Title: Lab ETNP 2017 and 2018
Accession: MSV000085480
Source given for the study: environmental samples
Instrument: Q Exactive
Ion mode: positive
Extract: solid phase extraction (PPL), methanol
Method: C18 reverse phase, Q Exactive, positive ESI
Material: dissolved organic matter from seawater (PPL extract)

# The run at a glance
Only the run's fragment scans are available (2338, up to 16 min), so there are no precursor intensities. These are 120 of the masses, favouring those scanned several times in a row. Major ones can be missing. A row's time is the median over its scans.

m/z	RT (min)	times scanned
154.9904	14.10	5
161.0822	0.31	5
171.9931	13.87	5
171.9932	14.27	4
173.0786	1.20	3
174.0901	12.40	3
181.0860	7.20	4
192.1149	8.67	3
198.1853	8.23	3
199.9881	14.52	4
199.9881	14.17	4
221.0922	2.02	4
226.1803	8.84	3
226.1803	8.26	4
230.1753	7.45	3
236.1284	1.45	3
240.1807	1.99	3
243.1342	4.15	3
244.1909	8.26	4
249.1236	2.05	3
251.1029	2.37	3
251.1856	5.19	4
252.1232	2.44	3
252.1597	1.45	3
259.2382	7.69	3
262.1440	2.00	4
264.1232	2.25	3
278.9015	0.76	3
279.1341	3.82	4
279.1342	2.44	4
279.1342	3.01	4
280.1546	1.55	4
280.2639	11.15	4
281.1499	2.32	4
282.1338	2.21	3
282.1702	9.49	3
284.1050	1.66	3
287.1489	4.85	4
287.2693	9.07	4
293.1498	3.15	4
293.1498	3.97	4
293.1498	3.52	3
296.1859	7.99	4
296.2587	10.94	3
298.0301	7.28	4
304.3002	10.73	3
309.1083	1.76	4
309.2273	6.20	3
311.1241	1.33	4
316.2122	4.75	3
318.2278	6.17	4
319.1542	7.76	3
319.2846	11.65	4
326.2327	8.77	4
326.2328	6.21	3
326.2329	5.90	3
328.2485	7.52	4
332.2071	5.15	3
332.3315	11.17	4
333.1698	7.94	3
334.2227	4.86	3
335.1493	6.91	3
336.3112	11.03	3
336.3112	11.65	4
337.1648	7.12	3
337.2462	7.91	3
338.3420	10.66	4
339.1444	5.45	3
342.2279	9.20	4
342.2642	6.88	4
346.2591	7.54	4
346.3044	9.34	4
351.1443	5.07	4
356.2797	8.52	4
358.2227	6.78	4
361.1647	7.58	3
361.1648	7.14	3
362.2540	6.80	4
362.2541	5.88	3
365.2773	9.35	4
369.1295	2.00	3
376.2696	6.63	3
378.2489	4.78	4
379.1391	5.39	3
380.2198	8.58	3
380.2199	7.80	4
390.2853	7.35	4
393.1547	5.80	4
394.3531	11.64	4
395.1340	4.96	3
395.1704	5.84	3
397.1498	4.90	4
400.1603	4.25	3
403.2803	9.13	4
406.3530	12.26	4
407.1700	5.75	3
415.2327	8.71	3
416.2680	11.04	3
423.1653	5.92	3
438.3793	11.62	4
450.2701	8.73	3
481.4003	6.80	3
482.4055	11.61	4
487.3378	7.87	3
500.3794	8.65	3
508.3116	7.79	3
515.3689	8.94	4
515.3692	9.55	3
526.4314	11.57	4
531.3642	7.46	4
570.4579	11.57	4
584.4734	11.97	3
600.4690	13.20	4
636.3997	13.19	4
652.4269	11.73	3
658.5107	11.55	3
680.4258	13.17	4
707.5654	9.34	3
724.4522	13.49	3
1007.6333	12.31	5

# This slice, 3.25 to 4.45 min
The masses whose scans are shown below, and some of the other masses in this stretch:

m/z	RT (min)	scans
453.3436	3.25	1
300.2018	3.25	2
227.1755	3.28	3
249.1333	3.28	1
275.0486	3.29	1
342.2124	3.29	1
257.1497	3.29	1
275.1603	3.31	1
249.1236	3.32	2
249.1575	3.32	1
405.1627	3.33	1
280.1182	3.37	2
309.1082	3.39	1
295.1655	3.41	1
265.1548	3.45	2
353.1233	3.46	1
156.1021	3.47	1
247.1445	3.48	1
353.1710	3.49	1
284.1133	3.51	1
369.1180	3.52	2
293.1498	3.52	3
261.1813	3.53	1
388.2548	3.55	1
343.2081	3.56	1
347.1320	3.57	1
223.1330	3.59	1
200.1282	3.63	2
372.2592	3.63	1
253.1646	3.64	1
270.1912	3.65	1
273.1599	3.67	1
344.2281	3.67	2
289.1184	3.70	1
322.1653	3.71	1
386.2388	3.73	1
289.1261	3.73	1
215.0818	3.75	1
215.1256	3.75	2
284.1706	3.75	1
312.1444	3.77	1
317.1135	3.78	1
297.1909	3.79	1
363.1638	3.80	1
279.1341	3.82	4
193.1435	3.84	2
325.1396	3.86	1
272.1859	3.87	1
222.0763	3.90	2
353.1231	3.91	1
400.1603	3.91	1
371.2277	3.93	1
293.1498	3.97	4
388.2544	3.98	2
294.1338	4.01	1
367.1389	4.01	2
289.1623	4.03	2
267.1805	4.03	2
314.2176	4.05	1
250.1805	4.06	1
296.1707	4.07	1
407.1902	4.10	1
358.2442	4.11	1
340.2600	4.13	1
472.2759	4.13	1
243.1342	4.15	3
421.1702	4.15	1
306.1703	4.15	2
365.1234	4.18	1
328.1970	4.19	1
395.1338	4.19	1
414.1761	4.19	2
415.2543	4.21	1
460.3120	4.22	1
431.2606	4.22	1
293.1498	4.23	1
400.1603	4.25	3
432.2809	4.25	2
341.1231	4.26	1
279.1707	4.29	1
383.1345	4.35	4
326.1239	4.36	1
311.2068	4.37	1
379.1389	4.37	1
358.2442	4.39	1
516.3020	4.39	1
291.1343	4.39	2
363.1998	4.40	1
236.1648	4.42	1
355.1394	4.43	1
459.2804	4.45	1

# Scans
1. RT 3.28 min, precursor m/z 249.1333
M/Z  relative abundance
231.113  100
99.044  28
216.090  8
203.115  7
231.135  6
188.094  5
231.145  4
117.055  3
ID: The ion is C11H21O6+. Another ion of the same compound would help confirm this.

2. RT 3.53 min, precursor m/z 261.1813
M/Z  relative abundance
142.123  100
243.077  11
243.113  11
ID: Best ion formula, uncertain: C12H25N2O4+. Estimated probability 0.62. Class: Carboxylic acids and derivatives.
Peak assignments:
- 142.123 = C8H16NO+

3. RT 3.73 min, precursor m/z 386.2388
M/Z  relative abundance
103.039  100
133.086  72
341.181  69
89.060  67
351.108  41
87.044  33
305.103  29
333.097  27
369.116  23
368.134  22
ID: Best ion formula, uncertain: C16H36NO9+. Estimated probability 0.57.
Peak assignments:
- 87.044 = C4H7O2+
- 89.060 = C4H9O2+
- 103.039 = C4H7O3+
- 133.086 = C6H13O3+
- 341.181 = C14H29O9+

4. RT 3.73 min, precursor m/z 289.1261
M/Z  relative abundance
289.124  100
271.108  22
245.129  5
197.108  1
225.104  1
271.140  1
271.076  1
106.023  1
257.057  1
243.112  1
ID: The ion is C11H22NaO7+. Another ion of the same compound would help confirm this.

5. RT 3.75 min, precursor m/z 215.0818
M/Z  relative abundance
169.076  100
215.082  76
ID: Likely formula C12H10N2O2 ([M+H]+, ion C12H11N2O2+). Estimated probability 0.86.
Structure candidates for C12H10N2O2 [M+H]+, most likely first:
- 0.32 4,9-dihydro-3H-pyrido[3,4-b]indole-3-carboxylic acid, O=C(O)C1Cc2c([nH]c3ccccc23)C=N1
- 0.68 none of these
Peak assignments:
- 169.076 = C11H9N2+
- 215.082 = precursor

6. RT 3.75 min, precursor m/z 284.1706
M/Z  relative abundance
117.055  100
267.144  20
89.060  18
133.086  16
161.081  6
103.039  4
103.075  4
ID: [M+NH4]+ of C11H22O7; best candidate, uncertain: COC(=O)COCCOCCOCCOCCO. Estimated probability 0.69. Class: Carboxylic acids and derivatives.
Structure candidates for C11H22O7 [M+NH4]+, most likely first:
- 0.69 COC(=O)COCCOCCOCCOCCO
- 0.31 none of these
Peak assignments:
- 89.060 = C4H9O2+
- 103.039 = C4H7O3+
- 103.075 = C5H11O2+
- 117.055 = C5H9O3+
- 133.086 = C6H13O3+
- 267.144 = C11H23O7+

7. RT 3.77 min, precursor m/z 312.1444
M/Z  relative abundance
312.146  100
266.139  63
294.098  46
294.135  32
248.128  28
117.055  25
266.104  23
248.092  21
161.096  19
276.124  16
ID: [M+H]+ of C15H21NO6; best candidate, uncertain: Domoic acid, CC(=CC=CC(C)C(=O)O)C1CNC(C(=O)O)C1CC(=O)O. Estimated probability 0.54. Class: Carboxylic acids and derivatives.
Structure candidates for C15H21NO6 [M+H]+, most likely first:
- 0.54 Domoic acid, CC(=CC=CC(C)C(=O)O)C1CNC(C(=O)O)C1CC(=O)O
- 0.46 none of these
Peak assignments:
- 117.055 = C5H9O3+
- 161.096 = C11H13O+
- 248.092 = C13H14NO4+
- 248.128 = C14H18NO3+
- 266.139 = C14H20NO4+
- 276.124 = C15H18NO4+
- 294.135 = C15H20NO5+
- 312.146 = precursor

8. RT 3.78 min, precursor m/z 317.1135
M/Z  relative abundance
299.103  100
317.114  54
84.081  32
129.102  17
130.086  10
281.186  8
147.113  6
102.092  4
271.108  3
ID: Best ion formula, uncertain: C16H17N2O5+. Estimated probability 0.64.
Peak assignments:
- 84.081 = C5H10N+
- 130.086 = C6H12NO2+
- 299.103 = C16H15N2O4+
- 317.114 = precursor

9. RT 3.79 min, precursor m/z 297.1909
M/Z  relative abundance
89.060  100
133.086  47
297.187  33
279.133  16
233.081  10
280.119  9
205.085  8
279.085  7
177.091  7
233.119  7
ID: Likely formula C13H28O7 ([M+H]+, ion C13H29O7+). This scan alone may not settle the call. Estimated probability 0.93.
Structure candidates for C13H28O7 [M+H]+, most likely first:
- 0.41 hexaethylene glycol monomethyl ether, COCCOCCOCCOCCOCCOCCO
- 0.59 none of these
Peak assignments:
- 89.060 = C4H9O2+
- 133.086 = C6H13O3+

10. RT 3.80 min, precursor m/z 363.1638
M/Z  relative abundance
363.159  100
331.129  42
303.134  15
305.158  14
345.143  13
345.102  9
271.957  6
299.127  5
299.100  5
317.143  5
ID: Likely calcium adduct ion: CaC14H31N2O4S+. Estimated probability 0.69.

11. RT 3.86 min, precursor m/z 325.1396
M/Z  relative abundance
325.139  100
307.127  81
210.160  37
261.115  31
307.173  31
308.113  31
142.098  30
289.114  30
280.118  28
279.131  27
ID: The ion is C15H21N2O6+. This scan alone may not settle the call. Estimated probability 0.97.
Peak assignments:
- 280.118 = C14H18NO5+
- 308.113 = C15H18NO6+
- 325.139 = precursor

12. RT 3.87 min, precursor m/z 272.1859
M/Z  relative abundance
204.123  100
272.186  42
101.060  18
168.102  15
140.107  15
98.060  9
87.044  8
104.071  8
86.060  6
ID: Best ion formula, uncertain: C14H26NO4+. Estimated probability 0.80.
Peak assignments:
- 86.060 = C4H8NO+
- 87.044 = C4H7O2+
- 98.060 = C5H8NO+
- 101.060 = C5H9O2+
- 104.071 = C4H10NO2+
- 140.107 = C8H14NO+
- 168.102 = C9H14NO2+
- 204.123 = C9H18NO4+
- 272.186 = precursor

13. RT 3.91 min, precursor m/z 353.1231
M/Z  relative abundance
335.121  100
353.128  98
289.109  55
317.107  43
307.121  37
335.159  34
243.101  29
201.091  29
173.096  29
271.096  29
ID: No confident match or formula.

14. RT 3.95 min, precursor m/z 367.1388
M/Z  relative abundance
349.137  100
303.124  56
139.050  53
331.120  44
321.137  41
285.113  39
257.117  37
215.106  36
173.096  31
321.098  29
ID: Likely formula C18H22O8 ([M+H]+, ion C18H23O8+). Estimated probability 0.92.
Peak assignments:
- 173.096 = C12H13O+
- 215.106 = C14H15O2+
- 257.117 = C16H17O3+
- 285.113 = C17H17O4+
- 321.098 = C16H17O7+

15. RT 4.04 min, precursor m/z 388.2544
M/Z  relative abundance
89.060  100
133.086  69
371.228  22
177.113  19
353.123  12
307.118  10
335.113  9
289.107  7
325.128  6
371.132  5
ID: [M+NH4]+ of C16H34O9; best candidate, uncertain: Octaethylene glycol, OCCOCCOCCOCCOCCOCCOCCOCCO. Estimated probability 0.61. Class: Organooxygen compounds.
Structure candidates for C16H34O9 [M+NH4]+, most likely first:
- 0.61 Octaethylene glycol, OCCOCCOCCOCCOCCOCCOCCOCCO
- 0.39 none of these
Peak assignments:
- 89.060 = C4H9O2+
- 133.086 = C6H13O3+
- 177.113 = C8H17O4+
- 371.228 = C16H35O9+

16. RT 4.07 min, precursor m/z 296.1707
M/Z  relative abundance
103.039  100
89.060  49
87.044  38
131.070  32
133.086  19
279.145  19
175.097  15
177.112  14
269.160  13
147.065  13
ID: [M+NH4]+ of C12H22O7; best candidate, uncertain: 1,4,7,10,13,16-hexaoxacyclooctadecan-2-one, O=C1COCCOCCOCCOCCOCCO1. Estimated probability 0.66.
Structure candidates for C12H22O7 [M+NH4]+, most likely first:
- 0.66 1,4,7,10,13,16-hexaoxacyclooctadecan-2-one, O=C1COCCOCCOCCOCCOCCO1
- 0.34 none of these
Peak assignments:
- 87.044 = C4H7O2+
- 89.060 = C4H9O2+
- 103.039 = C4H7O3+
- 131.070 = C6H11O3+
- 133.086 = C6H13O3+
- 147.065 = C6H11O4+
- 175.097 = C8H15O4+
- 177.112 = C8H17O4+
- 269.160 = C11H25O7+
- 279.145 = C12H23O7+

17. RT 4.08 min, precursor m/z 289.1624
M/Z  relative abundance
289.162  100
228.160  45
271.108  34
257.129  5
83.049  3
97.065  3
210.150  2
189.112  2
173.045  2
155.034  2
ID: The ion is C12H26NaO6+. Another ion of the same compound would help confirm this.

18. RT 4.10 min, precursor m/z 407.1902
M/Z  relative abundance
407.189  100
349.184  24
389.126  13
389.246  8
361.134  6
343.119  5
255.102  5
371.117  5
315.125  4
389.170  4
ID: Likely calcium adduct ion: CaC16H35N2O5S+. Estimated probability 0.70.

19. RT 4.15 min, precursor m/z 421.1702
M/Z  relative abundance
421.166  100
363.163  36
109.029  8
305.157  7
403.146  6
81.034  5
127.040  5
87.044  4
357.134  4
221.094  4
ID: Low-mass fragments fit 127.040 C6H7O3+, 109.029 C6H5O2+, 87.044 C4H7O2+, 81.034 C5H5O+.

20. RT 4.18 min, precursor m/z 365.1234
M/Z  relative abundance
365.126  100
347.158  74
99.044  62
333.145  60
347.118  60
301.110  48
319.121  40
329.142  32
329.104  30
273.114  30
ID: Best ion formula, uncertain: C18H21O8+.

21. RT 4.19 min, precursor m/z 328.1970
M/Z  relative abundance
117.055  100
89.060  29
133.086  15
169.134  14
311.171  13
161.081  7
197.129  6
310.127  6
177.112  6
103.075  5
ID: Likely COC(=O)COCCOCCOCCOCCOCCO (C13H26O8, [M+NH4]+). Estimated probability 0.71. Class: Carboxylic acids and derivatives.
Structure candidates for C13H26O8 [M+NH4]+, most likely first:
- 0.71 COC(=O)COCCOCCOCCOCCOCCO
- 0.29 none of these
Peak assignments:
- 89.060 = C4H9O2+ (piece *CCOCCO)
- 103.075 = C5H11O2+
- 117.055 = C5H9O3+
- 133.086 = C6H13O3+ (piece *CCOCCOCCO)
- 161.081 = C7H13O4+
- 177.112 = C8H17O4+ (piece *CCOCCOCCOCCO)
- 311.171 = C13H27O8+

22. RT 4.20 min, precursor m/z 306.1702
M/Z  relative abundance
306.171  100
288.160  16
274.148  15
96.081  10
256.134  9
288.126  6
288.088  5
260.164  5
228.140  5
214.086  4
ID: The ion is C17H24NO4+. This scan alone may not settle the call.

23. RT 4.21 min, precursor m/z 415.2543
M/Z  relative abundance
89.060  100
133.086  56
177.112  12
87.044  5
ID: Tentative: Nonaethylene glycol (C18H38O10, [M+H]+), OCCOCCOCCOCCOCCOCCOCCOCCOCCO, or a close isomer.
Peak assignments:
- 87.044 = C4H7O2+
- 89.060 = C4H9O2+
- 133.086 = C6H13O3+
- 177.112 = C8H17O4+

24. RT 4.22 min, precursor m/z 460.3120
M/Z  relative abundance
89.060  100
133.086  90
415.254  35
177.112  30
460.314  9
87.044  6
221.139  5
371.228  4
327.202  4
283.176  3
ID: [M+NH4]+ of C20H42O10; best candidate, uncertain: PEG-10EO, CCOCCOCCOCCOCCOCCOCCOCCOCCOCCO. Estimated probability 0.55. Class: Organooxygen compounds.
Structure candidates for C20H42O10 [M+NH4]+, most likely first:
- 0.55 PEG-10EO, CCOCCOCCOCCOCCOCCOCCOCCOCCOCCO
- 0.45 none of these
Peak assignments:
- 87.044 = C4H7O2+
- 89.060 = C4H9O2+
- 133.086 = C6H13O3+
- 177.112 = C8H17O4+
- 221.139 = C10H21O5+
- 415.254 = C18H39O10+
- 460.314 = precursor

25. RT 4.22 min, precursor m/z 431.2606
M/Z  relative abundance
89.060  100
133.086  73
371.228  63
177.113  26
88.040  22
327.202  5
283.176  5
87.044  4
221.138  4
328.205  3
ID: Likely formula C17H35NO10 ([M+NH4]+, ion C17H39N2O10+). Estimated probability 0.80.
Structure candidates for C17H35NO10 [M+NH4]+, most likely first:
- 0.22 NC(=O)OCCOCCOCCOCCOCCOCCOCCOCCO (in silico)
- 0.78 none of these
Peak assignments:
- 87.044 = C4H7O2+
- 88.040 = C3H6NO2+
- 89.060 = C4H9O2+
- 133.086 = C6H13O3+
- 177.113 = C8H17O4+
- 283.176 = C12H27O7+
- 327.202 = C14H31O8+
- 371.228 = C16H35O9+

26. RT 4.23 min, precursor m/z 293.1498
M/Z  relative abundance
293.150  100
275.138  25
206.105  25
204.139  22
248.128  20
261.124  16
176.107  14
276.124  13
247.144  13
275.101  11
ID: The ion is C15H21N2O4+. Estimated probability 0.99.
Peak assignments:
- 176.107 = C11H14NO+
- 204.139 = C13H18NO+
- 206.105 = C11H14N2O2+•
- 247.144 = C14H19N2O2+
- 248.128 = C14H18NO3+
- 261.124 = C14H17N2O3+
- 276.124 = C15H18NO4+
- 293.150 = precursor

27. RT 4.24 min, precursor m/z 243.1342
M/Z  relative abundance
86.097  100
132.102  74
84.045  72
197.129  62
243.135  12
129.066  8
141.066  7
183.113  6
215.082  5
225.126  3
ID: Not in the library, but it fragments like Pyroglutamylvaline (CC(C)C(NC(=O)C1CCC(=O)N1)C(=O)O) offset by +14.0157 = +CH2. So [M+H]+ of C11H18N2O4. Likely change: one more CH2 (methylated form or homolog). The scaffold is a hypothesis.
Peak assignments:
- 84.045 = C4H6NO+
- 86.097 = C5H12N+
- 129.066 = C5H9N2O2+
- 132.102 = C6H14NO2+
- 183.113 = C9H15N2O2+
- 197.129 = C10H17N2O2+
- 243.135 = precursor

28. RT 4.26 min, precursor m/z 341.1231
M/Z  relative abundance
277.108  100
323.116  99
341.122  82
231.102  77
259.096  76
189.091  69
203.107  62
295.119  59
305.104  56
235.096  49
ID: Likely formula C16H20O8 ([M+H]+, ion C16H21O8+). Estimated probability 0.96.
Peak assignments:
- 189.091 = C12H13O2+
- 203.107 = C13H15O2+
- 231.102 = C14H15O3+
- 235.096 = C13H15O4+
- 259.096 = C15H15O4+
- 341.122 = precursor

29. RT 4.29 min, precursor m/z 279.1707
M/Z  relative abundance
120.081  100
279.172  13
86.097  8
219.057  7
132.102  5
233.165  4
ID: Tentatively H-Phe-Leu-OH, CC(C)CC(NC(=O)C(N)Cc1ccccc1)C(=O)O or a related isomer (C15H22N2O3, [M+H]+). Estimated probability 0.53. Class: Carboxylic acids and derivatives.
Peak assignments:
- 86.097 = C5H12N+
- 120.081 = C8H10N+
- 132.102 = C6H14NO2+
- 279.172 = precursor

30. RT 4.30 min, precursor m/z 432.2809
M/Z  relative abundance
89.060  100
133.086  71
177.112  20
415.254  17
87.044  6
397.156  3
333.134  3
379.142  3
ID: Comes out with scan 23, and together they fit one molecule, C18H38O10, as [M+H]+ there and [M+NH4]+ here. Likely Nonaethylene glycol, OCCOCCOCCOCCOCCOCCOCCOCCOCCO (C18H38O10, [M+NH4]+). Estimated probability 0.87. Class: Organooxygen compounds.
Structure candidates for C18H38O10 [M+NH4]+, most likely first:
- 0.87 Nonaethylene glycol, OCCOCCOCCOCCOCCOCCOCCOCCOCCO
- 0.13 none of these
Peak assignments:
- 87.044 = C4H7O2+
- 89.060 = C4H9O2+ (piece *CCOCCO)
- 133.086 = C6H13O3+ (piece *CCOCCOCCO)
- 177.112 = C8H17O4+ (piece *CCOCCOCCOCCO)
- 415.254 = C18H39O10+

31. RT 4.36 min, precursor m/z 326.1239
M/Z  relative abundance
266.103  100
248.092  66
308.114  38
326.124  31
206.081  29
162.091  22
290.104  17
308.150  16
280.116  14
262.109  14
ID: Tentatively O=C(O)CCCC(NC(Cc1ccc(O)cc1)C(=O)O)C(=O)O or a related isomer (C15H19NO7, [M+H]+). Estimated probability 0.58.
Structure candidates for C15H19NO7 [M+H]+, most likely first:
- 0.28 O=C(O)CCCC(NC(Cc1ccc(O)cc1)C(=O)O)C(=O)O
- 0.18 CC(=O)OC(C)C(NC(Cc1ccc(O)cc1)C(=O)O)C(=O)O
- 0.54 none of these
Peak assignments:
- 162.091 = C10H12NO+
- 206.081 = C11H12NO3+
- 248.092 = C13H14NO4+
- 266.103 = C13H16NO5+
- 308.114 = C15H18NO6+
- 326.124 = precursor

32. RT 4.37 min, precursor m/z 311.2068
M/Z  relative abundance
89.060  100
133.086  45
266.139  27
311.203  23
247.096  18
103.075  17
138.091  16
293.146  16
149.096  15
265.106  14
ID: Low-mass fragments fit 138.091 C8H12NO+, 133.086 C6H13O3+, 103.075 C5H11O2+, 89.060 C4H9O2+. Commonly read as 133.086 (polyethylene glycol unit), 89.060 (polyethylene glycol unit), though other structures fit.

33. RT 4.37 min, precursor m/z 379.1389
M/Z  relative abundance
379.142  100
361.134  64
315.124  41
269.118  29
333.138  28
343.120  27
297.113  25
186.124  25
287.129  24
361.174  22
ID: No confident match or formula.

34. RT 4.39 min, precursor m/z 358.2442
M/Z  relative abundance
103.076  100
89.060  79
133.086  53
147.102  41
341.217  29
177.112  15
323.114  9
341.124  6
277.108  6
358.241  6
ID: Tentatively COCCOCCOCCOCCOCCOCCOCCO or a related isomer (C15H32O8, [M+NH4]+). Estimated probability 0.51. Class: Organooxygen compounds.
Structure candidates for C15H32O8 [M+NH4]+, most likely first:
- 0.40 COCCOCCOCCOCCOCCOCCOCCO
- 0.60 none of these
Peak assignments:
- 89.060 = C4H9O2+
- 103.076 = C5H11O2+
- 133.086 = C6H13O3+
- 147.102 = C7H15O3+
- 177.112 = C8H17O4+
- 341.217 = C15H33O8+
- 358.241 = precursor

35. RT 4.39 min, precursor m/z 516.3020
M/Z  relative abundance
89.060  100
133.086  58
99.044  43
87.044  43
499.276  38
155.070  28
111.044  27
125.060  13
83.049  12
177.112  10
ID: Best ion formula, uncertain: C22H46NO12+. Estimated probability 0.69.
Structure candidates for C22H42O12 [M+NH4]+, most likely first:
- 0.28 OCCOCCOCCOCCOC1COC2C(OCCOCCOCCOCCO)COC12
- 0.06 O=C(CCCCC(=O)OCCOCCOCCOCCO)OCCOCCOCCOCCO
- 0.03 OCCOCCOCCOCCOCCOC1COC2C(OCCOCCOCCO)COC12 (in silico)
- 0.63 none of these
Peak assignments:
- 83.049 = C5H7O+
- 87.044 = C4H7O2+
- 89.060 = C4H9O2+
- 99.044 = C5H7O2+
- 111.044 = C6H7O2+
- 125.060 = C7H9O2+
- 133.086 = C6H13O3+
- 155.070 = C8H11O3+
- 177.112 = C8H17O4+
- 499.276 = C22H43O12+

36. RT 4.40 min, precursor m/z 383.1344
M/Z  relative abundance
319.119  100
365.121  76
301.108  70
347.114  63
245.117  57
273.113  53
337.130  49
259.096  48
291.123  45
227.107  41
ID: Mass differences fit 2 H2O to 347.114, CH2O2 + H2O to 319.119.

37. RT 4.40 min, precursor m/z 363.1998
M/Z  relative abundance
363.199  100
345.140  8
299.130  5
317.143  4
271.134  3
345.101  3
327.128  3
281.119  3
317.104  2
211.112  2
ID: Appears at about the same time as scan 34, and together they fit one molecule, C15H32O8, as [M+NH4]+ there and [M+Na]+ here. That would make the ion C15H32NaO8+.

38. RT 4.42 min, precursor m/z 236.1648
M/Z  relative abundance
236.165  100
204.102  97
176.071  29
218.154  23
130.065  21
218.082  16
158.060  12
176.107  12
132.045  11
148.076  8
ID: Best ion formula, uncertain: C14H22NO2+.

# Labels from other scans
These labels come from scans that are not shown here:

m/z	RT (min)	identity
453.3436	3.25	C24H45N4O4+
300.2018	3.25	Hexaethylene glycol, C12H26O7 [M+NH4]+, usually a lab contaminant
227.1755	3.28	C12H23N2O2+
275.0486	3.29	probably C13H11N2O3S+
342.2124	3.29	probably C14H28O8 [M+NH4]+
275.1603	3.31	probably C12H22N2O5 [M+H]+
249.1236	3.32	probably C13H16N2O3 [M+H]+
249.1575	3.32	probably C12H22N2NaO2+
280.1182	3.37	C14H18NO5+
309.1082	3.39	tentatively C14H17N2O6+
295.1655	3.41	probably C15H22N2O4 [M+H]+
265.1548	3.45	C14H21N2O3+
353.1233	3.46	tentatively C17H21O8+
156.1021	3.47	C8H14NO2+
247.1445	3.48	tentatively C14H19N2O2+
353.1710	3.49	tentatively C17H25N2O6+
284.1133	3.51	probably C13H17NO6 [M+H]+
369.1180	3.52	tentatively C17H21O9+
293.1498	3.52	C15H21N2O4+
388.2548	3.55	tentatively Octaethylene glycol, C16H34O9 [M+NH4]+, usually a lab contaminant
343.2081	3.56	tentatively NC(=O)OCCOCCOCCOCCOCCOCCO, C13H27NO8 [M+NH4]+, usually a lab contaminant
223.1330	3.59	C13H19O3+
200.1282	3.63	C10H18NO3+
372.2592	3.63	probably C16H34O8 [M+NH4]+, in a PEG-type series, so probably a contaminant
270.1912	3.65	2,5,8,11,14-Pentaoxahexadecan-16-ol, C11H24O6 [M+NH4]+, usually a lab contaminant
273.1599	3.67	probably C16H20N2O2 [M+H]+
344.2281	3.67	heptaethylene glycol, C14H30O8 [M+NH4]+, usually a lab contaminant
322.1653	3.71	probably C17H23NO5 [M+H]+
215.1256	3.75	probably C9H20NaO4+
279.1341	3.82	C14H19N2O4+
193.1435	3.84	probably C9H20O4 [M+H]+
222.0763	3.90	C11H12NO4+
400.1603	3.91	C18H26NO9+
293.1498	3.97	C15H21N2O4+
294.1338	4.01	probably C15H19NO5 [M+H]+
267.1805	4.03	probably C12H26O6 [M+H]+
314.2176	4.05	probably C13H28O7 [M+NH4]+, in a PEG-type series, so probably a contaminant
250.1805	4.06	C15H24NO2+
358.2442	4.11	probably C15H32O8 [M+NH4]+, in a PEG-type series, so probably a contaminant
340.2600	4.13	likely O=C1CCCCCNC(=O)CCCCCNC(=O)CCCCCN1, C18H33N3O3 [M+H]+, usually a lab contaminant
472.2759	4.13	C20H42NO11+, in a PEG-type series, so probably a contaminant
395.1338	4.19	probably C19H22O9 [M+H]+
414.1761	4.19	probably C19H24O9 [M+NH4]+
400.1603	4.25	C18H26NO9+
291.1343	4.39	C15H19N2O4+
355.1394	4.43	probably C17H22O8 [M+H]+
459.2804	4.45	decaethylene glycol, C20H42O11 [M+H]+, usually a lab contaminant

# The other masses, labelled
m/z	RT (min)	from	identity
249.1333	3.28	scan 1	probably C11H21O6+
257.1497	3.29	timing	probably [M+H-H2O]+ of the molecule that gives 275.1603 (C12H22N2O5)
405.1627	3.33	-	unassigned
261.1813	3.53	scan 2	tentatively C12H25N2O4+
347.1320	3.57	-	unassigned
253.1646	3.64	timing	probably [M+H]+ of the molecule that gives 270.1912 (2,5,8,11,14-Pentaoxahexadecan-16-ol), usually a lab contaminant
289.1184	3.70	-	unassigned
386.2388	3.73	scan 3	tentatively C16H36NO9+
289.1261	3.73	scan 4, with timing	probably [M+Na]+ of the molecule that gives 284.1706 (tentatively COC(=O)COCCOCCOCCOCCO), usually a lab contaminant
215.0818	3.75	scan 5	probably C12H10N2O2 [M+H]+
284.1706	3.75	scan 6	tentatively COC(=O)COCCOCCOCCOCCO, C11H22O7 [M+NH4]+, usually a lab contaminant
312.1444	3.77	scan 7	tentatively Domoic acid, C15H21NO6 [M+H]+
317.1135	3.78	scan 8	tentatively C16H17N2O5+
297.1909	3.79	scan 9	probably C13H28O7 [M+H]+
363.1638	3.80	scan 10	probably a calcium adduct ion
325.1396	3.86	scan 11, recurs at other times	probably C15H21N2O6+ (perhaps background, or a peak's tail)
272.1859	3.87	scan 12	tentatively C14H26NO4+
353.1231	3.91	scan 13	unassigned
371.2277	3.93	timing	probably [M+H]+ of the molecule that gives 388.2544 (tentatively Octaethylene glycol), usually a lab contaminant
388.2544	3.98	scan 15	tentatively Octaethylene glycol, C16H34O9 [M+NH4]+, usually a lab contaminant
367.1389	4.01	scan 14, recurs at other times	probably C18H22O8 [M+H]+ (perhaps background, or a peak's tail)
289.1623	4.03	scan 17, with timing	probably [M+Na]+ of the molecule that gives 267.1805 (C12H26O6)
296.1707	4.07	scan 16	tentatively 1,4,7,10,13,16-hexaoxacyclooctadecan-2-one, C12H22O7 [M+NH4]+, usually a lab contaminant
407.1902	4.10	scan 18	probably a calcium adduct ion
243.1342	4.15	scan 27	probably C11H18N2O4 [M+H]+
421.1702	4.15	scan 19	unassigned
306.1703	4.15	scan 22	probably C17H24NO4+
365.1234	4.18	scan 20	tentatively C18H21O8+
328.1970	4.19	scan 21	likely COC(=O)COCCOCCOCCOCCOCCO, C13H26O8 [M+NH4]+, usually a lab contaminant
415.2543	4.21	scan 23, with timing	probably [M+H]+ of the molecule that gives 432.2809 (likely Nonaethylene glycol), usually a lab contaminant
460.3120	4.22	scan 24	tentatively PEG-10EO, C20H42O10 [M+NH4]+, usually a lab contaminant
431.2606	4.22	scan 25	probably C17H35NO10 [M+NH4]+
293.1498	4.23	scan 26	C15H21N2O4+
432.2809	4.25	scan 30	likely Nonaethylene glycol, C18H38O10 [M+NH4]+, usually a lab contaminant
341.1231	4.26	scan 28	probably C16H20O8 [M+H]+
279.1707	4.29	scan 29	tentatively H-Phe-Leu-OH or an isomer, C15H22N2O3 [M+H]+
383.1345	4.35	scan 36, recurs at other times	unassigned (perhaps background, or a peak's tail)
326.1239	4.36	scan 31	tentatively O=C(O)CCCC(NC(Cc1ccc(O)cc1)C(=O)O)C(=O)O or an isomer, C15H19NO7 [M+H]+
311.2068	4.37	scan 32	unassigned
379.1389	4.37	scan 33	unassigned
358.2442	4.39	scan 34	tentatively COCCOCCOCCOCCOCCOCCOCCO or an isomer, C15H32O8 [M+NH4]+, usually a lab contaminant
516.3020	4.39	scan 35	tentatively C22H46NO12+, in a PEG-type series, so probably a contaminant
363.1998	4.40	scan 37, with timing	probably [M+Na]+ of the molecule that gives 358.2442 (tentatively COCCOCCOCCOCCOCCOCCOCCO or an isomer), usually a lab contaminant
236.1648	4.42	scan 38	tentatively C14H22NO2+

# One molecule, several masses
- At 3.31 min, 2 masses probably come from one molecule, C12H22N2O5: 275.1603 [M+H]+ and 257.1497 [M+H-H2O]+.
- At 3.65 min, 2 masses probably come from one molecule, 2,5,8,11,14-Pentaoxahexadecan-16-ol (C11H24O6), usually a lab contaminant: 270.1912 [M+NH4]+ and 253.1646 [M+H]+.
- At 3.75 min, 2 masses probably come from one molecule, tentatively COC(=O)COCCOCCOCCOCCO (C11H22O7), usually a lab contaminant: 284.1706 [M+NH4]+ and 289.1261 [M+Na]+.
- At 3.98 min, 2 masses probably come from one molecule, tentatively Octaethylene glycol (C16H34O9), usually a lab contaminant: 388.2544 [M+NH4]+ and 371.2277 [M+H]+.
- At 4.03 min, 2 masses probably come from one molecule, C12H26O6: 267.1805 [M+H]+ and 289.1623 [M+Na]+.
- At 4.25 min, 2 masses probably come from one molecule, likely Nonaethylene glycol (C18H38O10), usually a lab contaminant: 432.2809 [M+NH4]+ and 415.2543 [M+H]+.
- At 4.39 min, 2 masses probably come from one molecule, tentatively COCCOCCOCCOCCOCCOCCOCCO or an isomer (C15H32O8), usually a lab contaminant: 358.2442 [M+NH4]+ and 363.1998 [M+Na]+.